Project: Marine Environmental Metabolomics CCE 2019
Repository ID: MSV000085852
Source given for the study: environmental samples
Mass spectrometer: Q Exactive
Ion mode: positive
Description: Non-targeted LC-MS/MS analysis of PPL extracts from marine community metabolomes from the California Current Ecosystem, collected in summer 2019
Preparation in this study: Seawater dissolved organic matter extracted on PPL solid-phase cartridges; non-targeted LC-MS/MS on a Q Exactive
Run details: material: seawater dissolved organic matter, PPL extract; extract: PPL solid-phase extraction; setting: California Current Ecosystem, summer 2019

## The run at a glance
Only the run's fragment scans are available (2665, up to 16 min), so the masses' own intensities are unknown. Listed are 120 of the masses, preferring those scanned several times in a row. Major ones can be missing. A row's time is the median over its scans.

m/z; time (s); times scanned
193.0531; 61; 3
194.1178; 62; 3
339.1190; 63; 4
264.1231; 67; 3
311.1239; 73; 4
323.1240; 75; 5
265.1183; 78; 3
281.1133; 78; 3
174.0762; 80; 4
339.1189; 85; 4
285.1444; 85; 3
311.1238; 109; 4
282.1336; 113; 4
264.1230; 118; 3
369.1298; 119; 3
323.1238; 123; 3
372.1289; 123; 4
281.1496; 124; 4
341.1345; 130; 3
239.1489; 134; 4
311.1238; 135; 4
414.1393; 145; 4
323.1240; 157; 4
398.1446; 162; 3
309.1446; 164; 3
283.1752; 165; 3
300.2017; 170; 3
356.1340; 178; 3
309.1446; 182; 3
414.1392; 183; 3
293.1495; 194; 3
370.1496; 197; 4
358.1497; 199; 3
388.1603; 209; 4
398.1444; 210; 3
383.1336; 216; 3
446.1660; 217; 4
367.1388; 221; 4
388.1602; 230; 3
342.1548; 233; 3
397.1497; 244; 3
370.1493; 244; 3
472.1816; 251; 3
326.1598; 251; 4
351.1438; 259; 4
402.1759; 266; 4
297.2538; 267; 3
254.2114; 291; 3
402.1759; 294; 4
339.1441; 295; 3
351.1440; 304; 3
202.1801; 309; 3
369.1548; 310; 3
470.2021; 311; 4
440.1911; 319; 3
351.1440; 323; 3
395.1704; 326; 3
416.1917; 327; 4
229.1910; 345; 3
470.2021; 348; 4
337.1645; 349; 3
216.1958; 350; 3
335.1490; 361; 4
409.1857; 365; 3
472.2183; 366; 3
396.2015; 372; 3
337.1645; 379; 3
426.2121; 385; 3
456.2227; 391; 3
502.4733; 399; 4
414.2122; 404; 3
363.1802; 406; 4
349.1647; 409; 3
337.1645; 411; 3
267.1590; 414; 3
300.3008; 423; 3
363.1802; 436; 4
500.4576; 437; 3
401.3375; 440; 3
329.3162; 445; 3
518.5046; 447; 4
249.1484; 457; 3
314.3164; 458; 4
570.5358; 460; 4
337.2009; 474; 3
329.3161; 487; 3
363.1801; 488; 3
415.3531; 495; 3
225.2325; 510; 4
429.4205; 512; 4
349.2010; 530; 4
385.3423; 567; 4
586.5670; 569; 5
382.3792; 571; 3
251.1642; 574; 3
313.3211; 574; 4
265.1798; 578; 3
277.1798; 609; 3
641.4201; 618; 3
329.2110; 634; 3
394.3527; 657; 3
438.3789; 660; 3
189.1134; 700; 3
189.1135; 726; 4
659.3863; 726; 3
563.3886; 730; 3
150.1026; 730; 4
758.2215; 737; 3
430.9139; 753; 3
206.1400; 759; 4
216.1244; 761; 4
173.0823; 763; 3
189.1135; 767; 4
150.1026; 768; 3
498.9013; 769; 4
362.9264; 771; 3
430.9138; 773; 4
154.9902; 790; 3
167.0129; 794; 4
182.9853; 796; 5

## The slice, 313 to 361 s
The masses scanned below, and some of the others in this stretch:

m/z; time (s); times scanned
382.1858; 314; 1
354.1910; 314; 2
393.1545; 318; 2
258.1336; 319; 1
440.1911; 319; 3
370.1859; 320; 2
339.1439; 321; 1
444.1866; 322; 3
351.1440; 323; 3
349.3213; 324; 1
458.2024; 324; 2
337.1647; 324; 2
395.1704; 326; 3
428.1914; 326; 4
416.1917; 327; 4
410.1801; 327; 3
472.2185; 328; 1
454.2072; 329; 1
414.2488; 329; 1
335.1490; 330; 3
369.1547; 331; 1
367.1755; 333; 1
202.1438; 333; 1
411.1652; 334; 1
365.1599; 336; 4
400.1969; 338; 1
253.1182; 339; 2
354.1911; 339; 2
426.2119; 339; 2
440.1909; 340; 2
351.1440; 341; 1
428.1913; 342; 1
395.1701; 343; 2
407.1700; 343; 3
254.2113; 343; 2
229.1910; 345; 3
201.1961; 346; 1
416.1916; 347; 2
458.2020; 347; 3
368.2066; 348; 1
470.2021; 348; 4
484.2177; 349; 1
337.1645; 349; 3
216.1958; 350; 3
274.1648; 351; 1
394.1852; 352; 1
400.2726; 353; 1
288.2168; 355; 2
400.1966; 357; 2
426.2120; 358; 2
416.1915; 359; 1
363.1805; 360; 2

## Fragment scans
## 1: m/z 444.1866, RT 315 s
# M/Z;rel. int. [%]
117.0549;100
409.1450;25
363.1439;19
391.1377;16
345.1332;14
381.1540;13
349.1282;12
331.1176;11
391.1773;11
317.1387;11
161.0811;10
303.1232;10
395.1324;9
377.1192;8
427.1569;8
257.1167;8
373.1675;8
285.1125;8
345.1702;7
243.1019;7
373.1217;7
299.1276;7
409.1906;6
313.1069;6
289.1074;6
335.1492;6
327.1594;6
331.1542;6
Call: C20H30NO10+; most likely C20H26O10 as [M+NH4]+. No structure assigned. Confidence 0.77.
Peaks: m/z 363.1439 C19H23O7+; m/z 349.1282 C18H21O7+; m/z 335.1492 C18H23O6+ (loss of C2H7NO4); m/z 331.1542 C19H23O5+; m/z 317.1387 C18H21O5+; m/z 303.1232 C17H19O5+; m/z 285.1125 C17H17O4+; m/z 243.1019 C15H15O3+; m/z 161.0811 C7H13O4+; m/z 117.0549 C5H9O3+

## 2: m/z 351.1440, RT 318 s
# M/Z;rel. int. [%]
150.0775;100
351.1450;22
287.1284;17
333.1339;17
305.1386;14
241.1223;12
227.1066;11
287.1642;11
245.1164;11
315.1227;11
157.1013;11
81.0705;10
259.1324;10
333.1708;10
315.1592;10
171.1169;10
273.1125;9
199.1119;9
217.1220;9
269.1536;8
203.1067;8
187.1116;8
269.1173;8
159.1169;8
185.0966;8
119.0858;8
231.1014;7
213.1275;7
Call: C18H23O7+; most likely C18H22O7 as [M+H]+. No structure assigned.

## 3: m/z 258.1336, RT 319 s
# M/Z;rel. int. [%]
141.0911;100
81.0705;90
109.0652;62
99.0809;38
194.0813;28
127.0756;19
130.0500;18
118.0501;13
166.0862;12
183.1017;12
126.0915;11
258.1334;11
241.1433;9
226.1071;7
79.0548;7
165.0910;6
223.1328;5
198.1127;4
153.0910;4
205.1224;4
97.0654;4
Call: Ion formula C12H20NO5+; adduct and structure open. Confidence 1.00.
Peaks: m/z 258.1334 precursor; m/z 198.1127 C10H16NO3+ (loss of C2H4O2); m/z 194.0813 C10H12NO3+; m/z 183.1017 C10H15O3+ (loss of C2H5NO2); m/z 166.0862 C9H12NO2+ (loss of C3H8O3); m/z 165.0910 C10H13O2+ (loss of C2H7NO3); m/z 153.0910 C9H13O2+ (loss of C3H7NO3); m/z 141.0911 C8H13O2+ (loss of C4H7NO3); m/z 130.0500 C5H8NO3+ (loss of C7H12O2); m/z 127.0756 C7H11O2+ (loss of C5H9NO3); m/z 126.0915 C7H12NO+ (loss of C5H8O4); m/z 118.0501 C4H8NO3+ (loss of C8H12O2); m/z 109.0652 C7H9O+ (loss of C5H11NO4); m/z 99.0809 C6H11O+ (loss of C6H9NO4); m/z 81.0705 C6H9+ (loss of C6H11NO5); m/z 79.0548 C6H7+ (loss of C6H13NO5)

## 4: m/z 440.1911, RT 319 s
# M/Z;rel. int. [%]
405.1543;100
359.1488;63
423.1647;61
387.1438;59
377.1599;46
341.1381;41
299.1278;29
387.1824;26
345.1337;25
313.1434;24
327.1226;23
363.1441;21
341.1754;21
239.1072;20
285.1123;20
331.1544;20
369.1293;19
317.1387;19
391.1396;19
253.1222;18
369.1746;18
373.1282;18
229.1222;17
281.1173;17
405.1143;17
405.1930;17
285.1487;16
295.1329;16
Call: C21H30NO9+; most likely C21H26O9 as [M+NH4]+. No structure assigned.

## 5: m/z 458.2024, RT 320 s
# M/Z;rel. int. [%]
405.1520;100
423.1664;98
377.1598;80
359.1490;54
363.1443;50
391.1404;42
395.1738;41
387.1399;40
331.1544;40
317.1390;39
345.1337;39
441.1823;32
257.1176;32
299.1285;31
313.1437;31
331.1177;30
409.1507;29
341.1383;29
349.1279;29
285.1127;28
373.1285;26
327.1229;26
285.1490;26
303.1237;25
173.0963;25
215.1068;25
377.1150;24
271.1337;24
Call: C21H32NO10+; most likely C21H28O10 as [M+NH4]+. No structure assigned. Confidence 0.97.
Peaks: m/z 423.1664 C21H27O9+ (loss of H2O + NH3); m/z 409.1507 C20H25O9+; m/z 391.1404 C20H23O8+; m/z 377.1598 C20H25O7+; m/z 373.1285 C20H21O7+; m/z 363.1443 C19H23O7+; m/z 359.1490 C20H23O6+; m/z 345.1337 C19H21O6+; m/z 331.1544 C19H23O5+; m/z 331.1177 C18H19O6+; m/z 327.1229 C19H19O5+; m/z 317.1390 C18H21O5+; m/z 313.1437 C19H21O4+; m/z 299.1285 C18H19O4+; m/z 285.1490 C18H21O3+; m/z 215.1068 C14H15O2+; m/z 173.0963 C12H13O+

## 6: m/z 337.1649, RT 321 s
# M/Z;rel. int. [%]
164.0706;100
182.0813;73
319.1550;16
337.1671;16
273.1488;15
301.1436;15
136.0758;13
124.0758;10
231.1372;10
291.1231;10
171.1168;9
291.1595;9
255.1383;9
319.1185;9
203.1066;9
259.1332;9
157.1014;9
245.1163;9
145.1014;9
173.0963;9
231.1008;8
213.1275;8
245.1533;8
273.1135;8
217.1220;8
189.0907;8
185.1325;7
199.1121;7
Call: C18H25O6+; most likely C18H24O6 as [M+H]+. No structure assigned. Much of the strong signal is not assigned to this ion.

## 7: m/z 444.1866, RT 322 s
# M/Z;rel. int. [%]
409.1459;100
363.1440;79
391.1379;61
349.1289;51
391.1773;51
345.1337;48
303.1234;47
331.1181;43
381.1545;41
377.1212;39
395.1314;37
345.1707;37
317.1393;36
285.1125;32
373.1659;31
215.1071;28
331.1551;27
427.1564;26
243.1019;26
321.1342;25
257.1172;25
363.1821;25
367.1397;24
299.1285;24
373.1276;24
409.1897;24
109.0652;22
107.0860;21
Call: C20H30NO10+; most likely C20H26O10 as [M+NH4]+. No structure assigned. Confidence 0.96.
Peaks: m/z 381.1545 C19H25O8+ (loss of CH5NO2); m/z 367.1397 C18H23O8+ (loss of C2H7NO2); m/z 363.1440 C19H23O7+; m/z 349.1289 C18H21O7+; m/z 345.1337 C19H21O6+; m/z 331.1551 C19H23O5+; m/z 331.1181 C18H19O6+; m/z 321.1342 C17H21O6+ (loss of C3H9NO4); m/z 317.1393 C18H21O5+; m/z 303.1234 C17H19O5+; m/z 299.1285 C18H19O4+; m/z 285.1125 C17H17O4+; m/z 243.1019 C15H15O3+; m/z 215.1071 C14H15O2+; m/z 109.0652 C7H9O+; m/z 107.0860 C8H11+

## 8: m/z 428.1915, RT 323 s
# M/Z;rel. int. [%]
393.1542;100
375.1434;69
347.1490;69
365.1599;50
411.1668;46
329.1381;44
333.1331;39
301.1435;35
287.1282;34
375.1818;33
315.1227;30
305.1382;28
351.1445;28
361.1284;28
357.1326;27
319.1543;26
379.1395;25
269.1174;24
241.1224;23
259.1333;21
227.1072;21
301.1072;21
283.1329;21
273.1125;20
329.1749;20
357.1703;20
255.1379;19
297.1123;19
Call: C20H30NO9+; most likely C20H26O9 as [M+NH4]+. No structure assigned. Confidence 0.99.
Peaks: m/z 411.1668 C20H27O9+ (loss of NH3); m/z 379.1395 C19H23O8+; m/z 365.1599 C19H25O7+ (loss of CH5NO2); m/z 361.1284 C19H21O7+; m/z 351.1445 C18H23O7+ (loss of C2H7NO2); m/z 347.1490 C19H23O6+; m/z 319.1543 C18H23O5+ (loss of C2H7NO4); m/z 315.1227 C18H19O5+; m/z 301.1435 C18H21O4+; m/z 301.1072 C17H17O5+; m/z 297.1123 C18H17O4+; m/z 287.1282 C17H19O4+; m/z 283.1329 C18H19O3+; m/z 269.1174 C17H17O3+; m/z 259.1333 C16H19O3+ (loss of C4H11NO6); m/z 255.1379 C17H19O2+; m/z 227.1072 C15H15O2+

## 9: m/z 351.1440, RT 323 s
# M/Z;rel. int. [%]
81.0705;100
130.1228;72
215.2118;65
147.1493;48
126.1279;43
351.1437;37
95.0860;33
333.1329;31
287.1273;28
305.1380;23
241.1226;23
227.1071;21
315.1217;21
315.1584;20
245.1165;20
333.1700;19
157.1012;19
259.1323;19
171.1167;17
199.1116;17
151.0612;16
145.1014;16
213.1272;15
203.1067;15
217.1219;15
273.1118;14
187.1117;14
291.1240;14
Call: C18H23O7+; most likely C18H22O7 as [M+H]+. No structure assigned.

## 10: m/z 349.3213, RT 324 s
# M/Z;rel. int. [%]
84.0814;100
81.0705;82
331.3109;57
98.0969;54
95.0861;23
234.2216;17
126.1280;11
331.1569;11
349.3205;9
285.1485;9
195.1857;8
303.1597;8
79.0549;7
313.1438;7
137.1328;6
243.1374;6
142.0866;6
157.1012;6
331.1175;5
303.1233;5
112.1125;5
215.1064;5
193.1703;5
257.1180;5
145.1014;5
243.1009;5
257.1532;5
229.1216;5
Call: C22H41N2O+; most likely C22H40N2O as [M+H]+. No structure assigned. Confidence 0.75.
Peaks: m/z 349.3205 precursor; m/z 331.3109 C22H39N2+ (loss of H2O); m/z 234.2216 C16H28N+ (loss of C6H13NO); m/z 195.1857 C12H23N2+ (loss of C10H18O); m/z 193.1703 C12H21N2+ (loss of C10H20O); m/z 157.1012 C12H13+; m/z 137.1328 C10H17+; m/z 126.1280 C8H16N+; m/z 112.1125 C7H14N+; m/z 98.0969 C6H12N+; m/z 95.0861 C7H11+; m/z 84.0814 C5H10N+; m/z 81.0705 C6H9+; m/z 79.0549 C6H7+

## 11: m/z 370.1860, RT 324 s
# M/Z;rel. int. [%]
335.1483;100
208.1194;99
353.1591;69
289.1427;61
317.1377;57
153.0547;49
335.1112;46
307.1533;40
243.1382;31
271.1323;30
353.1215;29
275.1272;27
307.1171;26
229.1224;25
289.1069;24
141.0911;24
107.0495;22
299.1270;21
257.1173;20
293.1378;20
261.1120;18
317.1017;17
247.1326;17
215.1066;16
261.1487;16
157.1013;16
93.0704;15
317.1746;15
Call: Ion formula C18H28NO7+; adduct and structure open. Another ion of the same compound would help confirm this.

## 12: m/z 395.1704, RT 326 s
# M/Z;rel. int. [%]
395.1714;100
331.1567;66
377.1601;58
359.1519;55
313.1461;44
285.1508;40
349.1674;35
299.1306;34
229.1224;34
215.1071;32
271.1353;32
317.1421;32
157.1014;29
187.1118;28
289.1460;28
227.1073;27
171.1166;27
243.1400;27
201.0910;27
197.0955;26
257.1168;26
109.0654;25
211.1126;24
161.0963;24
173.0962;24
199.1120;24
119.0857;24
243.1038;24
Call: C20H27O8+; most likely C20H26O8 as [M+H]+. No structure assigned. This scan alone may not settle the call. Confidence 0.92.
Peaks: m/z 395.1714 precursor; m/z 377.1601 C20H25O7+ (loss of H2O); m/z 229.1224 C15H17O2+ (loss of C5H10O6); m/z 227.1073 C15H15O2+ (loss of C5H12O6); m/z 215.1071 C14H15O2+ (loss of C6H12O6); m/z 211.1126 C15H15O+ (loss of C5H12O7); m/z 201.0910 C13H13O2+ (loss of C7H14O6); m/z 199.1120 C14H15O+ (loss of C6H12O7); m/z 187.1118 C13H15O+; m/z 173.0962 C12H13O+; m/z 171.1166 C13H15+; m/z 161.0963 C11H13O+; m/z 157.1014 C12H13+; m/z 119.0857 C9H11+; m/z 109.0654 C7H9O+

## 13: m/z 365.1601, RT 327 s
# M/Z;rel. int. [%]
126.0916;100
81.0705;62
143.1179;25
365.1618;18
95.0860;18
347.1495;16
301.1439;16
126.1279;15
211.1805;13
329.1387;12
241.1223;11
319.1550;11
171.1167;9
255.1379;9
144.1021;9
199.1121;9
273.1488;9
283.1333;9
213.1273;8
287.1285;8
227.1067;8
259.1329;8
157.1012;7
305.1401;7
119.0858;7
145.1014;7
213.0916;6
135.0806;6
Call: C19H25O7+; most likely C19H24O7 as [M+H]+. No structure assigned.

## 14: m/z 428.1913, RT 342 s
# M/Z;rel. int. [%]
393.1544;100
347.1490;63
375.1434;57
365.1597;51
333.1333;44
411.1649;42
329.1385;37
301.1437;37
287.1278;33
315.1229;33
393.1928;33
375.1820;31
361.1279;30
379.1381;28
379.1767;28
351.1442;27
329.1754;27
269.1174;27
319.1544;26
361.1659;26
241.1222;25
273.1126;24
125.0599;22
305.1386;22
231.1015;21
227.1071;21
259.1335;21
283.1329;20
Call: C20H30NO9+; most likely C20H26O9 as [M+NH4]+. No structure assigned. Confidence 0.97.
Peaks: m/z 365.1597 C19H25O7+ (loss of CH5NO2); m/z 351.1442 C18H23O7+ (loss of C2H7NO2); m/z 347.1490 C19H23O6+; m/z 329.1385 C19H21O5+; m/z 319.1544 C18H23O5+ (loss of C2H7NO4); m/z 315.1229 C18H19O5+; m/z 305.1386 C17H21O5+ (loss of C3H9NO4); m/z 301.1437 C18H21O4+; m/z 287.1278 C17H19O4+; m/z 283.1329 C18H19O3+; m/z 269.1174 C17H17O3+; m/z 259.1335 C16H19O3+ (loss of C4H11NO6); m/z 231.1015 C14H15O3+ (loss of C6H15NO6); m/z 227.1071 C15H15O2+; m/z 125.0599 C7H9O2+

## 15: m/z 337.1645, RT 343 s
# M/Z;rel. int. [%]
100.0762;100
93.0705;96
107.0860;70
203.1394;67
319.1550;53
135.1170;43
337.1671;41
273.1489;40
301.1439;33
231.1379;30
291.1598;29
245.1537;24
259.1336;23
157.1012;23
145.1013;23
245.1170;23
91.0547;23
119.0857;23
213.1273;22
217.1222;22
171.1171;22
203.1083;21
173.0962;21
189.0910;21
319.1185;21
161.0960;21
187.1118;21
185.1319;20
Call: C18H25O6+; most likely C18H24O6 as [M+H]+. No structure assigned. Confidence 0.94.
Peaks: m/z 337.1671 precursor; m/z 319.1550 C18H23O5+ (loss of H2O); m/z 301.1439 C18H21O4+ (loss of 2 H2O); m/z 291.1598 C17H23O4+ (loss of CH2O2); m/z 273.1489 C17H21O3+ (loss of CH2O2 + H2O); m/z 259.1336 C16H19O3+ (loss of C2H6O3); m/z 245.1537 C16H21O2+ (loss of C2H4O4); m/z 245.1170 C15H17O3+ (loss of C3H8O3); m/z 231.1379 C15H19O2+ (loss of C3H6O4); m/z 217.1222 C14H17O2+ (loss of C4H8O4); m/z 213.1273 C15H17O+ (loss of C3H8O5); m/z 189.0910 C12H13O2+ (loss of C6H12O4); m/z 187.1118 C13H15O+ (loss of C5H10O5); m/z 173.0962 C12H13O+ (loss of C6H12O5); m/z 171.1171 C13H15+ (loss of C5H10O6); m/z 161.0960 C11H13O+ (loss of C7H12O5); m/z 157.1012 C12H13+ (loss of C6H12O6); m/z 135.1170 C10H15+; m/z 119.0857 C9H11+; m/z 107.0860 C8H11+; m/z 93.0705 C7H9+; m/z 91.0547 C7H7+
Candidates for C18H24O6 [M+H]+, with the chance of each: Dihydrotetrodecamycin, CC1OC(=O)C2=C1OC1C(O)C3(O)CCCCC3C(C)(C2=O)C1C 0.10; CCCC1C2=C(CCC3=C(CC1CC)C(=O)OC3O)C(O)OC2=O 0.04; CC1C2OC(=O)C3C(=O)C(C)(O)OC2C2CCCCC2C1(C)C3=O 0.03; none of these 0.83

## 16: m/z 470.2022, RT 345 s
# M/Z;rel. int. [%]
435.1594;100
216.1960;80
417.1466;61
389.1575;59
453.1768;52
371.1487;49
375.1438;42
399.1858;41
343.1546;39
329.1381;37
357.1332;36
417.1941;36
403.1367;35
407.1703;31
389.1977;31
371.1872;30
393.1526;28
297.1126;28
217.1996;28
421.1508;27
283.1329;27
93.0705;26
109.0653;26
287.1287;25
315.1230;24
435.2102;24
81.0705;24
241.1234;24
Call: Ion formula C22H32NO10+; adduct and structure open.

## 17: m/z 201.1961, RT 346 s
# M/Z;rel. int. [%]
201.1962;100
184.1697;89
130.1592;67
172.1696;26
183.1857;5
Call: C11H25N2O+; most likely C11H24N2O as [M+H]+. No structure assigned. Confidence 0.99.
Peaks: m/z 201.1962 precursor; m/z 184.1697 C11H22NO+ (loss of NH3); m/z 183.1857 C11H23N2+ (loss of H2O); m/z 172.1696 C10H22NO+ (loss of CH3N); m/z 130.1592 C8H20N+ (loss of C3H5NO)
Candidates for C11H24N2O [M+H]+, with the chance of each: 3-amino-N-octylpropanamide, CCCCCCCCNC(=O)CCN 0.46; none of these 0.54

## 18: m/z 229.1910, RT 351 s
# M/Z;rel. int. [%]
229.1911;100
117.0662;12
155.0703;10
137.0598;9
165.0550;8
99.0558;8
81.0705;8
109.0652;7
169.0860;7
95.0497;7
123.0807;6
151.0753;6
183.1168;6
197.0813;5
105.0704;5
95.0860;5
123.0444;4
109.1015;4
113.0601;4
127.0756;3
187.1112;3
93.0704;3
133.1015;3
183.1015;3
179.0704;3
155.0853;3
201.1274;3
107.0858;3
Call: C12H25N2O2+; most likely C12H24N2O2 as [M+H]+. No structure assigned. This scan alone may not settle the call. Confidence 0.72.
Peaks: m/z 229.1911 precursor; m/z 133.1015 C10H13+; m/z 127.0756 C7H11O2+ (loss of C5H14N2); m/z 123.0807 C8H11O+; m/z 123.0444 C7H7O2+; m/z 117.0662 C4H9N2O2+ (loss of C8H16); m/z 113.0601 C6H9O2+ (loss of C6H16N2); m/z 109.1015 C8H13+ (loss of C4H12N2O2); m/z 109.0652 C7H9O+; m/z 107.0858 C8H11+; m/z 105.0704 C8H9+; m/z 99.0558 C4H7N2O+ (loss of C8H18O); m/z 95.0860 C7H11+ (loss of C5H14N2O2); m/z 95.0497 C6H7O+; m/z 93.0704 C7H9+; m/z 81.0705 C6H9+ (loss of C6H16N2O2)

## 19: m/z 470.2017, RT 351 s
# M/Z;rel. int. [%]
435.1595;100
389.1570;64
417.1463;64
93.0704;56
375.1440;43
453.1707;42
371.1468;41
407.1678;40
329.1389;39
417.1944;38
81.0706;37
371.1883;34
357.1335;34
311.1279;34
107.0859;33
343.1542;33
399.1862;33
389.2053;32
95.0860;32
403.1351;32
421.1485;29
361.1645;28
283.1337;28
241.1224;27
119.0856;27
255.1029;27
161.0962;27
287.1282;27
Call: C22H32NO10+; most likely C22H28O10 as [M+NH4]+. No structure assigned. Confidence 0.91.
Peaks: m/z 375.1440 C20H23O7+; m/z 357.1335 C20H21O6+; m/z 343.1542 C20H23O5+; m/z 329.1389 C19H21O5+; m/z 311.1279 C19H19O4+; m/z 287.1282 C17H19O4+ (loss of C5H13NO6); m/z 255.1029 C16H15O3+; m/z 241.1224 C16H17O2+; m/z 161.0962 C11H13O+; m/z 119.0856 C9H11+; m/z 107.0859 C8H11+; m/z 95.0860 C7H11+; m/z 93.0704 C7H9+; m/z 81.0706 C6H9+

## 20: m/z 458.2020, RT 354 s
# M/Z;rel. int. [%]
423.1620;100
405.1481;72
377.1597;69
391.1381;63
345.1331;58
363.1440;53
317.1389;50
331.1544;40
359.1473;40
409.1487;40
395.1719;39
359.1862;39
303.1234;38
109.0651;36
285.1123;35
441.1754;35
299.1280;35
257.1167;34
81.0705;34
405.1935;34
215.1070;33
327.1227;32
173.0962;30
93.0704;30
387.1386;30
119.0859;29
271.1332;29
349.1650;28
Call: C21H32NO10+; most likely C21H28O10 as [M+NH4]+. No structure assigned. Confidence 0.95.
Peaks: m/z 395.1719 C20H27O8+ (loss of CH5NO2); m/z 377.1597 C20H25O7+; m/z 363.1440 C19H23O7+; m/z 349.1650 C19H25O6+ (loss of C2H7NO4); m/z 331.1544 C19H23O5+; m/z 327.1227 C19H19O5+; m/z 317.1389 C18H21O5+; m/z 299.1280 C18H19O4+; m/z 215.1070 C14H15O2+; m/z 173.0962 C12H13O+; m/z 119.0859 C9H11+; m/z 109.0651 C7H9O+; m/z 93.0704 C7H9+; m/z 81.0705 C6H9+

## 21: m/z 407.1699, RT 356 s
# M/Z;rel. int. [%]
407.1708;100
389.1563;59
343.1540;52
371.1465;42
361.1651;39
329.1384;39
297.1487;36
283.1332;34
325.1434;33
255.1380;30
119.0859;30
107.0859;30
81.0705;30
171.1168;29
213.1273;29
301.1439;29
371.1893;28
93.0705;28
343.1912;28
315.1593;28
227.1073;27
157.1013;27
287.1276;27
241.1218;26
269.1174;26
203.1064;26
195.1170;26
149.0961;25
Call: C21H27O8+; most likely C21H26O8 as [M+H]+. No structure assigned. Confidence 0.83.
Peaks: m/z 407.1708 precursor; m/z 361.1651 C20H25O6+ (loss of CH2O2); m/z 329.1384 C19H21O5+ (loss of C2H6O3); m/z 315.1593 C19H23O4+ (loss of C2H4O4); m/z 301.1439 C18H21O4+ (loss of C3H6O4); m/z 297.1487 C19H21O3+ (loss of C2H6O5); m/z 283.1332 C18H19O3+ (loss of C3H8O5); m/z 269.1174 C17H17O3+ (loss of C4H10O5); m/z 255.1380 C17H19O2+ (loss of C4H8O6); m/z 227.1073 C15H15O2+ (loss of C6H12O6); m/z 213.1273 C15H17O+ (loss of C6H10O7); m/z 203.1064 C13H15O2+; m/z 195.1170 C15H15+; m/z 171.1168 C13H15+; m/z 157.1013 C12H13+; m/z 149.0961 C10H13O+; m/z 119.0859 C9H11+; m/z 107.0859 C8H11+; m/z 93.0705 C7H9+; m/z 81.0705 C6H9+

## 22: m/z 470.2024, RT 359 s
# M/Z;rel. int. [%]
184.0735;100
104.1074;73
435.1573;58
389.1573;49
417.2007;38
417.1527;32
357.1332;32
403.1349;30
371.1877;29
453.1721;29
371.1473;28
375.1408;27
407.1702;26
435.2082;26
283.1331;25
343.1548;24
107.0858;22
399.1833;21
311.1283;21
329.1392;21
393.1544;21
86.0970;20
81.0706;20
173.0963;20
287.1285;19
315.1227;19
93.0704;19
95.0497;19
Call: Low-mass fragments fit 173.0963 C12H13O+, 107.0858 C8H11+, 104.1074 C5H14NO+, 95.0497 C6H7O+, 93.0704 C7H9+, 86.0970 C5H12N+, 81.0706 C6H9+. Often a marker: 104.1074 (choline); isomers are possible. No formula scored well. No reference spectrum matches.

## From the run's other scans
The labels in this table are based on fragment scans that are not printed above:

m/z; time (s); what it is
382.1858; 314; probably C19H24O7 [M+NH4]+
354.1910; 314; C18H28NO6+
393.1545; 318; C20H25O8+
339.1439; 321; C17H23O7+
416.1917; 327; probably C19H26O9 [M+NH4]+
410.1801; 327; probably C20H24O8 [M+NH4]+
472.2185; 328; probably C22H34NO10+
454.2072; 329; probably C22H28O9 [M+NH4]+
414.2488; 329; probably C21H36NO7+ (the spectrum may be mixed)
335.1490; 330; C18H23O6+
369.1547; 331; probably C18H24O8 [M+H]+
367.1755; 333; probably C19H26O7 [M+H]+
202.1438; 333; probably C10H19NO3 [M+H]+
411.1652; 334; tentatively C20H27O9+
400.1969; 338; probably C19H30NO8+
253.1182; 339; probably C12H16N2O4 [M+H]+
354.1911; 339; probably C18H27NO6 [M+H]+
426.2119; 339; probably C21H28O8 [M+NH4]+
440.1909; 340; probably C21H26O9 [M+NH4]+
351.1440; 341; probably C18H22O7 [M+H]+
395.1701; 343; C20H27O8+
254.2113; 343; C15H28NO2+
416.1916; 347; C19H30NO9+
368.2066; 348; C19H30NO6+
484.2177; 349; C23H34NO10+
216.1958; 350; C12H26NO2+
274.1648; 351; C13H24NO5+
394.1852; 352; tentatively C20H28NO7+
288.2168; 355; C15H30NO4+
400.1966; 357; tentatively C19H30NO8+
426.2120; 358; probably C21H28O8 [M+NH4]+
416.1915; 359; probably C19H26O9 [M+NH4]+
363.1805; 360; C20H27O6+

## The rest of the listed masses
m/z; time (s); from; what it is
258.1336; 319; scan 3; C12H20NO5+
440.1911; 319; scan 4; probably C21H26O9 [M+NH4]+
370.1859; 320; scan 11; probably C18H28NO7+
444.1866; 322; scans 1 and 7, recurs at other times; probably C20H26O10 [M+NH4]+ (perhaps background, or a peak's tail)
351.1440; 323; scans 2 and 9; probably C18H22O7 [M+H]+
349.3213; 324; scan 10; probably C22H40N2O [M+H]+
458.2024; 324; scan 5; probably C21H28O10 [M+NH4]+
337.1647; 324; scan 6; probably C18H24O6 [M+H]+ (the spectrum may be mixed)
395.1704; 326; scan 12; probably C20H26O8 [M+H]+
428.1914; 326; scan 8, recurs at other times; probably C20H26O9 [M+NH4]+ (perhaps background, or a peak's tail)
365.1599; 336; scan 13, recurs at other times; probably C19H24O7 [M+H]+ (perhaps background, or a peak's tail)
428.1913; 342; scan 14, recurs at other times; probably C20H26O9 [M+NH4]+ (perhaps background, or a peak's tail)
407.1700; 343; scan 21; probably C21H26O8 [M+H]+
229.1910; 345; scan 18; probably C12H24N2O2 [M+H]+
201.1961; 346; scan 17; probably C11H24N2O [M+H]+
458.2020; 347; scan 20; probably C21H28O10 [M+NH4]+
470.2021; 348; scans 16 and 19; probably C22H28O10 [M+NH4]+
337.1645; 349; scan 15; probably C18H24O6 [M+H]+
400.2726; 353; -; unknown